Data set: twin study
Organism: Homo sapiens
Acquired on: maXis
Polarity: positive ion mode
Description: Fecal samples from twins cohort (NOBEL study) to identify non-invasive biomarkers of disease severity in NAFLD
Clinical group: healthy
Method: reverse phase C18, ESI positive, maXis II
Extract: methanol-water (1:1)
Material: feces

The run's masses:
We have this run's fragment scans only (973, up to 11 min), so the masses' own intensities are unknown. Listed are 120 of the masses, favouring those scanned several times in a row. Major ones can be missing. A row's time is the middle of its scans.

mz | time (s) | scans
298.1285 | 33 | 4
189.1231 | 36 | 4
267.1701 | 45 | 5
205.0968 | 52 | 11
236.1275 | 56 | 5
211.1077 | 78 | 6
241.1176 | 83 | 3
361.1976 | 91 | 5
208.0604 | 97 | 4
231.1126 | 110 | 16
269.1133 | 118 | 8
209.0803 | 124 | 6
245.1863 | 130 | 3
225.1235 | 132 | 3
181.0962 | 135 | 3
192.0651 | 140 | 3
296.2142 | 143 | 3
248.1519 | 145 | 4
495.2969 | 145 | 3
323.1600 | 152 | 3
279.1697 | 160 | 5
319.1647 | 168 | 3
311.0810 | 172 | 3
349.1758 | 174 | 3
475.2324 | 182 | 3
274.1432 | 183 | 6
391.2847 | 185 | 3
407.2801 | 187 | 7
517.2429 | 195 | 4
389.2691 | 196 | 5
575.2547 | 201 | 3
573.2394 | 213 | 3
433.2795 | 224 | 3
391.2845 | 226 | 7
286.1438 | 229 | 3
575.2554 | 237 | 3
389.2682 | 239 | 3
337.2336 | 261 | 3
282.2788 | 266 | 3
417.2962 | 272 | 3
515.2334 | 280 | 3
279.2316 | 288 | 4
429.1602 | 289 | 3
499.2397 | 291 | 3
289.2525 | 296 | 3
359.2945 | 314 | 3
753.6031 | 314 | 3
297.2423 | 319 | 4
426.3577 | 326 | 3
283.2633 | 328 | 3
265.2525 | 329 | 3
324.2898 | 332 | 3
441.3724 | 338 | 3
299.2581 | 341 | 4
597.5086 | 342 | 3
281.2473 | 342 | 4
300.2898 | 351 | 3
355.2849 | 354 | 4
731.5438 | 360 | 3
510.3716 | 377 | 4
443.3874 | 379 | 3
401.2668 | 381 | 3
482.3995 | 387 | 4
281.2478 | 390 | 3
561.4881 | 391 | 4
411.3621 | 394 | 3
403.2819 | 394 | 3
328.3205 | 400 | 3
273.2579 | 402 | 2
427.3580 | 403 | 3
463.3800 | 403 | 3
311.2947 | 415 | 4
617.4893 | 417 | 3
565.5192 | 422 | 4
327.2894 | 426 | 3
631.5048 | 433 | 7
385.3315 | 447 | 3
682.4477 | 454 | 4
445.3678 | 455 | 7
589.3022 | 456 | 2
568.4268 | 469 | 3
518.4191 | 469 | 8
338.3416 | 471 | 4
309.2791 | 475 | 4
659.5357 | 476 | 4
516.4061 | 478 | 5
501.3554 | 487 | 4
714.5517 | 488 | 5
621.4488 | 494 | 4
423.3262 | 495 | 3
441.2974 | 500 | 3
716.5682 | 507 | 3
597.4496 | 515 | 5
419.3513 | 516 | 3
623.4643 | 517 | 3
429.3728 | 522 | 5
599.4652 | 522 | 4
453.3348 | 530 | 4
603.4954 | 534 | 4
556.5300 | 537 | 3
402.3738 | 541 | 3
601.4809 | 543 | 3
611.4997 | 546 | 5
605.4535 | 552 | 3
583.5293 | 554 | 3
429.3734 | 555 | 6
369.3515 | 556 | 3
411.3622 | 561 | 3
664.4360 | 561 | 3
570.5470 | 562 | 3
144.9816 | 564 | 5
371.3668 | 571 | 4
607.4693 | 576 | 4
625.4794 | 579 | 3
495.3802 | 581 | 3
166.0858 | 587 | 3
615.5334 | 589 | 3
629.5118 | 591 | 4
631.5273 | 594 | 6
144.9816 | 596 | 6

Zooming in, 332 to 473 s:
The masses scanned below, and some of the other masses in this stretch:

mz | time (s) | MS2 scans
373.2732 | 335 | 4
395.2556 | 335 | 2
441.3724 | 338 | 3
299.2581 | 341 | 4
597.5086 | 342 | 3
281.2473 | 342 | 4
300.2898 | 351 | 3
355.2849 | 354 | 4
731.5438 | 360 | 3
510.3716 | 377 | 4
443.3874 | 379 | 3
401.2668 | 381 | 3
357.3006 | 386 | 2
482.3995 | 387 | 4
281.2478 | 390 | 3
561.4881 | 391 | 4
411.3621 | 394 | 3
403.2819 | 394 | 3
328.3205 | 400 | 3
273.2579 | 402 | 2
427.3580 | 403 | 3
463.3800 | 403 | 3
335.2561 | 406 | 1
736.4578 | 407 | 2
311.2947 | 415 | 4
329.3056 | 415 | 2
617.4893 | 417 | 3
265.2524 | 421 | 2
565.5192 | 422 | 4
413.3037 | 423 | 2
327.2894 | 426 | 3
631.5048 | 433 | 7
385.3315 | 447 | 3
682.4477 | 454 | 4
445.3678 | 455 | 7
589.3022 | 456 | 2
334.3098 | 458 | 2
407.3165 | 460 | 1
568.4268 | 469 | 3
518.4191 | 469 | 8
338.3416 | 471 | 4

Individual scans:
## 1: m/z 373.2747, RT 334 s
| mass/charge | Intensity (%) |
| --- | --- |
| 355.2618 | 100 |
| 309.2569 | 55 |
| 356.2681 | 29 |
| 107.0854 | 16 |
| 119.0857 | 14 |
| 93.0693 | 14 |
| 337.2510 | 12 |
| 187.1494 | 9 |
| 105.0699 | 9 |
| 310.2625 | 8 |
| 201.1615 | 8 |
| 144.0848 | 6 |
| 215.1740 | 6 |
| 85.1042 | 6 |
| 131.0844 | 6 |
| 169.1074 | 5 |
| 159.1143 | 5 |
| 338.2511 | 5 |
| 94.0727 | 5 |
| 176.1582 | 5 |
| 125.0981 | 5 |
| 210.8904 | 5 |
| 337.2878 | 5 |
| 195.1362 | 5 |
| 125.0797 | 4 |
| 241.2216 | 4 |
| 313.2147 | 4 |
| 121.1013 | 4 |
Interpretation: Ion formula C24H37O3+; adduct and structure open.
Fragment ions:
93.0693 C7H9+
105.0699 C8H9+
107.0854 C8H11+
119.0857 C9H11+
121.1013 C9H13+
131.0844 C10H11+
195.1362 C12H19O2+ (loss of C12H18O)
309.2569 C23H33+ (loss of CH2O2 + H2O)
313.2147 C21H29O2+ (loss of C3H8O)
337.2510 C24H33O+ (loss of 2 H2O)
355.2618 C24H35O2+ (loss of H2O)

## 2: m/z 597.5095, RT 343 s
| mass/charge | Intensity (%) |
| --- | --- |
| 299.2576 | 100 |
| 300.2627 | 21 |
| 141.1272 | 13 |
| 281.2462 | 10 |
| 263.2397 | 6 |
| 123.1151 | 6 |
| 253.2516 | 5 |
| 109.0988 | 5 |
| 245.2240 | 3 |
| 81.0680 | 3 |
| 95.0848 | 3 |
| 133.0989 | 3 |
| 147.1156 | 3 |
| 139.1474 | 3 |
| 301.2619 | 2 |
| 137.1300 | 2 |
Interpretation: Ion formula C36H69O6+; adduct and structure open.
Fragment ions:
141.1272 C9H17O+
253.2516 C17H33O+
281.2462 C18H33O2+
299.2576 C18H35O3+

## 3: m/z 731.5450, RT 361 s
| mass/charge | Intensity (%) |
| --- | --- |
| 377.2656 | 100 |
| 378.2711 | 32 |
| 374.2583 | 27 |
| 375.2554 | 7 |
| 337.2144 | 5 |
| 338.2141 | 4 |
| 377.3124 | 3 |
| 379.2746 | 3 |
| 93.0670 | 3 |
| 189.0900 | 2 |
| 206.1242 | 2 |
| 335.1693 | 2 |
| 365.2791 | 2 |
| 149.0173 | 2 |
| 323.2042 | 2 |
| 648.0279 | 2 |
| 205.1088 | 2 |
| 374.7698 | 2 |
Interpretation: Ion formula C42H76NaO8+; adduct and structure open.
Fragment ions:
337.2144 C23H29O2+
374.2583 C27H34O+•

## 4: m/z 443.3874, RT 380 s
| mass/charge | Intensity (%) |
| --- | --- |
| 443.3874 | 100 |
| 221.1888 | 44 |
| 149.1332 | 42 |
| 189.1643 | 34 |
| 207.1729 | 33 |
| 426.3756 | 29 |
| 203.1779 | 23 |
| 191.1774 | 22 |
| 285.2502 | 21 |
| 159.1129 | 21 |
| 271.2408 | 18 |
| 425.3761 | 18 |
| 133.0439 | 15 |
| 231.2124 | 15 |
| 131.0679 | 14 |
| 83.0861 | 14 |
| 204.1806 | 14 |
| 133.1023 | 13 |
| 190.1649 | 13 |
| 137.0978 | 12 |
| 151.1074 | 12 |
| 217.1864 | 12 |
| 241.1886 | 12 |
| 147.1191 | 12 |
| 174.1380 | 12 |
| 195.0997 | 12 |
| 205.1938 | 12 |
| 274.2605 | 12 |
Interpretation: Ion formula C30H51O2+; adduct and structure open.

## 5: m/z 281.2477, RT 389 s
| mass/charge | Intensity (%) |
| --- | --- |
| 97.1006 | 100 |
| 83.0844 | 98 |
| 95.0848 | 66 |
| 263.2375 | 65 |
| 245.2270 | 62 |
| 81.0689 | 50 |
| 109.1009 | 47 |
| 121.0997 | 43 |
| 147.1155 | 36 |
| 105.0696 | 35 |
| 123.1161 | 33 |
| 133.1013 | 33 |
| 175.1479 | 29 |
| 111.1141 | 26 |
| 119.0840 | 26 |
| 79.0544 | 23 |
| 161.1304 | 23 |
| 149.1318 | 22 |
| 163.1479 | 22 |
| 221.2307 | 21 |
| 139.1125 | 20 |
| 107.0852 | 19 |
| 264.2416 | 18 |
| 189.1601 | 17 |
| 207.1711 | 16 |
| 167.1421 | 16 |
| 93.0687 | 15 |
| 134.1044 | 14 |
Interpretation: Ion formula C18H33O2+; adduct and structure open.
Fragment ions:
79.0544 C6H7+
81.0689 C6H9+
83.0844 C6H11+ (loss of C12H22O2)
93.0687 C7H9+ (loss of C11H24O2)
95.0848 C7H11+ (loss of C11H22O2)
97.1006 C7H13+ (loss of C11H20O2)
105.0696 C8H9+
107.0852 C8H11+ (loss of C10H22O2)
109.1009 C8H13+ (loss of C10H20O2)
119.0840 C9H11+
121.0997 C9H13+ (loss of C9H20O2)
123.1161 C9H15+ (loss of C9H18O2)
133.1013 C10H13+
147.1155 C11H15+
149.1318 C11H17+ (loss of C7H16O2)
163.1479 C12H19+ (loss of C6H14O2)
167.1421 C11H19O+ (loss of C7H14O)

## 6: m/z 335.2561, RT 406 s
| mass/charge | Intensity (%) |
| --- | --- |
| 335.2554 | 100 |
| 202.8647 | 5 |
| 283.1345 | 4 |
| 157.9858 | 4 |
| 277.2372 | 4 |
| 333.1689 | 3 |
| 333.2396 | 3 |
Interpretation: Best ion formula, uncertain: C19H36NaO3+. This ion alone may not settle the call.

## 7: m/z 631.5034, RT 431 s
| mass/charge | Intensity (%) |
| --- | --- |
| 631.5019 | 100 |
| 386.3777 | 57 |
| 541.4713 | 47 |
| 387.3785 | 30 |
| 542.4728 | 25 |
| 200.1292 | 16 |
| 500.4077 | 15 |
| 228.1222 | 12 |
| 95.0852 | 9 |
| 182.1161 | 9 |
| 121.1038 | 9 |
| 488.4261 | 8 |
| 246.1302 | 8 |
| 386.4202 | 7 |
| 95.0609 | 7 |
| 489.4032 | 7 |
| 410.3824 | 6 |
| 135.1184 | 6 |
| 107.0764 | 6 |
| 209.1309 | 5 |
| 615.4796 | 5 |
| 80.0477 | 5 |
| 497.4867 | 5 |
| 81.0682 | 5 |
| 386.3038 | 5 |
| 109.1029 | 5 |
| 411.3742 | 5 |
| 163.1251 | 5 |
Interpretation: Fragments with one fitting formula: 95.0852 C7H11+.

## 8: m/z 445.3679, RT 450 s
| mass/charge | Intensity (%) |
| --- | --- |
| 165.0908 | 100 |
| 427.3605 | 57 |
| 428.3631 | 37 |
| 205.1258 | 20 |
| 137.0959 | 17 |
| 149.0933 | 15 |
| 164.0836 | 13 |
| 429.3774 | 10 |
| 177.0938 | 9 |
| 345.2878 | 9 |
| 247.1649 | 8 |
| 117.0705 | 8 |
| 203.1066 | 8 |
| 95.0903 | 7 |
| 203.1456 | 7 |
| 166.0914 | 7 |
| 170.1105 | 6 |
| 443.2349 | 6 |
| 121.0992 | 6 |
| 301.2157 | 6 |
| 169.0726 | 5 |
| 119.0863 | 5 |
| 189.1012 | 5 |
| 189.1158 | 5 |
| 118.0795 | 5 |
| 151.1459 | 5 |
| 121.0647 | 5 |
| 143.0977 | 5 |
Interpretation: Likely formula C29H48O3 ([M+H]+, ion C29H49O3+).
Fragment ions:
121.0647 C8H9O+
137.0959 C9H13O+
165.0908 C10H13O2+
203.1066 C13H15O2+
301.2157 C20H29O2+ (loss of C9H20O)
428.3631 C29H48O2+•

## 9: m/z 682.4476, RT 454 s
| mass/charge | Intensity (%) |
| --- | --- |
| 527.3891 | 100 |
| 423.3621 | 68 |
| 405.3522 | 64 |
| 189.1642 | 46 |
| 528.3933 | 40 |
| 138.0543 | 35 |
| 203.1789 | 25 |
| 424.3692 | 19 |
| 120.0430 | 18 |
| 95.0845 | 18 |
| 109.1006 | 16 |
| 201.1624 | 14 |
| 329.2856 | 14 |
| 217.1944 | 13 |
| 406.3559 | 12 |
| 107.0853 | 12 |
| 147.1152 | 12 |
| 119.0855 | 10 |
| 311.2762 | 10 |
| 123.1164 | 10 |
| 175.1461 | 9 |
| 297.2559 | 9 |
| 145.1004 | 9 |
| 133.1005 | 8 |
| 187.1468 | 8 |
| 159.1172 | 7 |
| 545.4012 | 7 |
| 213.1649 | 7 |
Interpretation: Best ion formula, uncertain: C44H60NO5+.

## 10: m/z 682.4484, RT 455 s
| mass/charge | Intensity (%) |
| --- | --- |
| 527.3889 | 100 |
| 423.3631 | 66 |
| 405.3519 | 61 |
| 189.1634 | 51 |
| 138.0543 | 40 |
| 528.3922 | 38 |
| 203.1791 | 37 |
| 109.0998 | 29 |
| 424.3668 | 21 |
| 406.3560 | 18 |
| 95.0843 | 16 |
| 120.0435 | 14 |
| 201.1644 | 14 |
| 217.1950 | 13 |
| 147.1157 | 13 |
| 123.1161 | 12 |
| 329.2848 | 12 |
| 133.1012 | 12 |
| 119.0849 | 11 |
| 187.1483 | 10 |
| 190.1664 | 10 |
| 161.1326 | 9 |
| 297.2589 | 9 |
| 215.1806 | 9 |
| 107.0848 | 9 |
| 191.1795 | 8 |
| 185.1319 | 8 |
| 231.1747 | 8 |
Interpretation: Best ion formula, uncertain: C44H60NO5+.

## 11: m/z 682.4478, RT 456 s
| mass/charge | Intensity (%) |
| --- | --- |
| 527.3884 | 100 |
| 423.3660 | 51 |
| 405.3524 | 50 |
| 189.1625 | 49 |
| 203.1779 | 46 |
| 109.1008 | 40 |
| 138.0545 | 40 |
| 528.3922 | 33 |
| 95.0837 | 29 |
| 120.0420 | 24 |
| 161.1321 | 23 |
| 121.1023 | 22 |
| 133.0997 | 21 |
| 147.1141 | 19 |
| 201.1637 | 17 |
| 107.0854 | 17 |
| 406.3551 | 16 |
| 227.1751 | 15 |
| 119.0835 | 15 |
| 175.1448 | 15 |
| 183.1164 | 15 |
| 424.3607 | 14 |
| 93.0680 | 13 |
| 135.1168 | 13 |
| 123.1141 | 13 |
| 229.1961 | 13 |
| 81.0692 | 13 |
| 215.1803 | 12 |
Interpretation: Best ion formula, uncertain: C44H60NO5+.

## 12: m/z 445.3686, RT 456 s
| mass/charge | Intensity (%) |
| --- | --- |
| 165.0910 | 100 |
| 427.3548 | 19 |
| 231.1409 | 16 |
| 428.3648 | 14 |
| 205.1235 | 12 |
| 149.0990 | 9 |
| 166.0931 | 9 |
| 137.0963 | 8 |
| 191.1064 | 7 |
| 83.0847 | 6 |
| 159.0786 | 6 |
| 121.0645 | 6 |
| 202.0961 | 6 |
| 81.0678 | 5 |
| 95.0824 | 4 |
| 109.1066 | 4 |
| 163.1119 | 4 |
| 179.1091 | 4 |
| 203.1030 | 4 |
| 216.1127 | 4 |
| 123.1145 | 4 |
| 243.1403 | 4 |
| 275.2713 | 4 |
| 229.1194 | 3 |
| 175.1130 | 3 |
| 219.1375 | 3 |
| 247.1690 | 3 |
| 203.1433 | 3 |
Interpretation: Likely formula C29H48O3 ([M+H]+, ion C29H49O3+). This scan alone may not settle the call.
Fragment ions:
83.0847 C6H11+
121.0645 C8H9O+
137.0963 C9H13O+
163.1119 C11H15O+
165.0910 C10H13O2+
191.1064 C12H15O2+
427.3548 C29H47O2+ (loss of H2O)

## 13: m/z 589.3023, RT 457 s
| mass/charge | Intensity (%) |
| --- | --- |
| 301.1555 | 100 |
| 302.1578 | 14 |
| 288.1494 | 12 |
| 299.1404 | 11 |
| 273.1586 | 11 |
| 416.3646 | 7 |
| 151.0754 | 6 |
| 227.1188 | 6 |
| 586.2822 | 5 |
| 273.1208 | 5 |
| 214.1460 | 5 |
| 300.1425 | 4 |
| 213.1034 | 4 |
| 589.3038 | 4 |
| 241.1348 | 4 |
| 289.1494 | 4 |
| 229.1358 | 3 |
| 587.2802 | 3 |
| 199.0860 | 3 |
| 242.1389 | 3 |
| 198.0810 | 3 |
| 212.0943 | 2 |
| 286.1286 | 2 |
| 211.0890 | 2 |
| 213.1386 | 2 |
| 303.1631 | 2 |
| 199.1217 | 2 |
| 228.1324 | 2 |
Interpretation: Likely formula C33H40N4O6 ([M+H]+, ion C33H41N4O6+).
Structure candidates for C33H40N4O6 [M+H]+, most likely first:
CCC1=C(C)C(=Cc2[nH]c(Cc3[nH]c(C=C4NC(=O)C(CC)=C4C)c(C)c3CCC(=O)O)c(CCC(=O)O)c2C)NC1=O 0.25
CCC1=C(C)C(=Cc2[nH]c(Cc3[nH]c(C=C4NC(=O)C(C)=C4CC)c(C)c3CCC(=O)O)c(CCC(=O)O)c2C)NC1=O 0.20
CCC1=C(C)C(=O)N=C1Cc1[nH]c(Cc2[nH]c(CC3=NC(=O)C(C)=C3CC)c(C)c2CCC(=O)O)c(CCC(=O)O)c1C 0.06
CCC1=C(C)C(=O)NC1=Cc1[nH]c(Cc2[nH]c(CC3=NC(=O)C(C)=C3CC)c(CCC(=O)O)c2C)c(C)c1CCC(=O)O 0.04
none of these 0.45
Fragment ions:
151.0754 C9H11O2+
273.1586 C16H21N2O2+
288.1494 C21H20O+•
299.1404 C20H17N3+•
301.1555 C20H19N3+•
589.3038 C33H41N4O6+ precursor

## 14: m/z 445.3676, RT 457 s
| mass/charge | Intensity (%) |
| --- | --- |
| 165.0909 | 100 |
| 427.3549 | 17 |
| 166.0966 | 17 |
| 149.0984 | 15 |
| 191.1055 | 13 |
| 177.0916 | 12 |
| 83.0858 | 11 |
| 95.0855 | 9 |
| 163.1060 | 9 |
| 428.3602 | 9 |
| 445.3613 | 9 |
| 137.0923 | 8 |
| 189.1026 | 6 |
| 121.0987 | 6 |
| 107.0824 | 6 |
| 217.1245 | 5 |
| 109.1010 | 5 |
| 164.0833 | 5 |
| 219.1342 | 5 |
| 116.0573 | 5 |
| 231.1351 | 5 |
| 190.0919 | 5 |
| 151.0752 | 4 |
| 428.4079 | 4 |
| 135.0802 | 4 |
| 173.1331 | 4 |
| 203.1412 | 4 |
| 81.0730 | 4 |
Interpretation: Likely formula C29H48O3 ([M+H]+, ion C29H49O3+).
Fragment ions:
83.0858 C6H11+
95.0855 C7H11+
109.1010 C8H13+
151.0752 C9H11O2+
165.0909 C10H13O2+
191.1055 C12H15O2+
427.3549 C29H47O2+ (loss of H2O)
445.3613 C29H49O3+ precursor

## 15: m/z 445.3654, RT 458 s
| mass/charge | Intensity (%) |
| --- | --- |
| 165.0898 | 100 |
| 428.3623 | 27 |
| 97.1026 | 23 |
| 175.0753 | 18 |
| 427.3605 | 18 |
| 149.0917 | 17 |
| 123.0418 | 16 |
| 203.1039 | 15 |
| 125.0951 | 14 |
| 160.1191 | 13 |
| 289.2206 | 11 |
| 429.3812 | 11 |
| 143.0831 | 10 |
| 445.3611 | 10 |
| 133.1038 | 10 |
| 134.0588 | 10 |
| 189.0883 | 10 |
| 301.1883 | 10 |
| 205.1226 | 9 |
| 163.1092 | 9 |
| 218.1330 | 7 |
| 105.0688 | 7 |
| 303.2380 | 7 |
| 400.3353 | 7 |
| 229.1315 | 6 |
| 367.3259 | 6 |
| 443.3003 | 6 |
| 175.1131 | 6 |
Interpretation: Likely formula C29H48O3 ([M+H]+, ion C29H49O3+). This scan alone may not settle the call.
Fragment ions:
105.0688 C8H9+
125.0951 C8H13O+
165.0898 C10H13O2+
175.0753 C11H11O2+
428.3623 C29H48O2+•
445.3611 C29H49O3+ precursor

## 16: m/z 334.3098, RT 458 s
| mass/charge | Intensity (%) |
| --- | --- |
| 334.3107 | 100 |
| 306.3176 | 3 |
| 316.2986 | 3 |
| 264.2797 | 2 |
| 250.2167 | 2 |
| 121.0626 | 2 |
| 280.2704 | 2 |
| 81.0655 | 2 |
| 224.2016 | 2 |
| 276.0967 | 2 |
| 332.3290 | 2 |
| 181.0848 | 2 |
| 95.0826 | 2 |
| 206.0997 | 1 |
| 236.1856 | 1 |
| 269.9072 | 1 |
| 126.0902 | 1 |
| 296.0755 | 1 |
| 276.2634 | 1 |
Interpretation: Best ion formula, uncertain: C22H40NO+.

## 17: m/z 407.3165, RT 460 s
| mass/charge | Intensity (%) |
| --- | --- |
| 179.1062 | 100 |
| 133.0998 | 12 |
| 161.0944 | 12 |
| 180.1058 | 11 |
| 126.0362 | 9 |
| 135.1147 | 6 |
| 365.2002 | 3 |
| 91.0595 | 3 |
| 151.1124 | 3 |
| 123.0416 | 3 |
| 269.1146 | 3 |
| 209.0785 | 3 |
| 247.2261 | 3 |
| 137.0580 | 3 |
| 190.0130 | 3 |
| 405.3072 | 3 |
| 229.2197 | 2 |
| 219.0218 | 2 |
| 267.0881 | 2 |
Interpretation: Tentative formulas, best first: C25H43O4+ 0.09.

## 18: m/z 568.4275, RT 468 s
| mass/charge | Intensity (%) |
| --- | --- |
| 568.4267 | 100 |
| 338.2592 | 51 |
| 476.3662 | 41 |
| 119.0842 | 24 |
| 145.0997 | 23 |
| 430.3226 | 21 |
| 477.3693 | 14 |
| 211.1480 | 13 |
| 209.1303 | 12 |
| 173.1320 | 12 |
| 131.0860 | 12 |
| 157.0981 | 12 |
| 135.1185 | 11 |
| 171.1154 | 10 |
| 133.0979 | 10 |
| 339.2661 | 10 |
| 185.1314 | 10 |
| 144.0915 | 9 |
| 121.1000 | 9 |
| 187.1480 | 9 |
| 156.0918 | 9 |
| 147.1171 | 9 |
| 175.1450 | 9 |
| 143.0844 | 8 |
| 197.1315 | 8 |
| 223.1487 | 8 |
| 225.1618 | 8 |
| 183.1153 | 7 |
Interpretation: Fragments with one fitting formula: 173.1320 C13H17+, 171.1154 C13H15+, 143.0844 C11H11+.

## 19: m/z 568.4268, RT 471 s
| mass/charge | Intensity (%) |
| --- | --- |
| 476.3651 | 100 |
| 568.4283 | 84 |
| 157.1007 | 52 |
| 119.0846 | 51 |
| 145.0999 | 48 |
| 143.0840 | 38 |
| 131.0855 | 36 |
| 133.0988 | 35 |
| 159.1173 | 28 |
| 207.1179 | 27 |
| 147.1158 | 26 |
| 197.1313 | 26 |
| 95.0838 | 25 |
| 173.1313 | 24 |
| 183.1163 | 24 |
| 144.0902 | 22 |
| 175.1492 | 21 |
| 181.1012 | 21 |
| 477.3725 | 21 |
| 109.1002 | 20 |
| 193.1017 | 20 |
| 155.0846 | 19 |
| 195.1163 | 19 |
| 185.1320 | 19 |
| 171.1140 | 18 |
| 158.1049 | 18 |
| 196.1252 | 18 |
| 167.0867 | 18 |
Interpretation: Fragments with one fitting formula: 173.1313 C13H17+, 157.1007 C12H13+, 155.0846 C12H11+, 147.1158 C11H15+, 145.0999 C11H13+, 131.0855 C10H11+, 119.0846 C9H11+, 109.1002 C8H13+.

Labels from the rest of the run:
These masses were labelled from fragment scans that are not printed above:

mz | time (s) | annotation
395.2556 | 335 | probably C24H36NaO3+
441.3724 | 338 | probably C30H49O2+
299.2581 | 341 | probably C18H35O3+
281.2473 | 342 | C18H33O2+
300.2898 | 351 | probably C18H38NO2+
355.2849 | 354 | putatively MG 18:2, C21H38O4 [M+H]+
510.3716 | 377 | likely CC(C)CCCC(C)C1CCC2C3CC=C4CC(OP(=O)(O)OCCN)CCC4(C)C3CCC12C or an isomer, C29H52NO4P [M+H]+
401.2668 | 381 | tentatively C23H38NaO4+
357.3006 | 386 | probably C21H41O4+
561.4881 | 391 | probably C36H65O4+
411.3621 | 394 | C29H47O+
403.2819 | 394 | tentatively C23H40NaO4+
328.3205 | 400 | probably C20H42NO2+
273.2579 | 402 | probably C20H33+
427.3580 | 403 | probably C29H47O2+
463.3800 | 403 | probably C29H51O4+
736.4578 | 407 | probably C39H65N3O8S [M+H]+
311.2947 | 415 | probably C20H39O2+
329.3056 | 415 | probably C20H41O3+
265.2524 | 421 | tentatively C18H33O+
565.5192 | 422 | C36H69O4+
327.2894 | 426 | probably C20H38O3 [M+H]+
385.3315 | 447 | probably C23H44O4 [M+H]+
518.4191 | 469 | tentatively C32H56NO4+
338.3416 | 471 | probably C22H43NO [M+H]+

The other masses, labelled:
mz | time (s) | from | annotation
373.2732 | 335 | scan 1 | C24H37O3+
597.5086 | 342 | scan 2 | C36H69O6+
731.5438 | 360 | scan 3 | C42H76NaO8+
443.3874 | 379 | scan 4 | probably C30H51O2+
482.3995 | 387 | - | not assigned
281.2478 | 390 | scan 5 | C18H33O2+
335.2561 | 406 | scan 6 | tentatively C19H36NaO3+
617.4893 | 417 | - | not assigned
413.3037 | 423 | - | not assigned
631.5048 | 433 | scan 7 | not assigned
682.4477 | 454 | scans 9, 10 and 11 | tentatively C44H60NO5+
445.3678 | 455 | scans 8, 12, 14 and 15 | probably C29H48O3 [M+H]+
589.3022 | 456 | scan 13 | probably C33H40N4O6 [M+H]+
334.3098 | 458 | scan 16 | tentatively C22H40NO+
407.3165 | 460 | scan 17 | not assigned
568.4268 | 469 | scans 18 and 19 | not assigned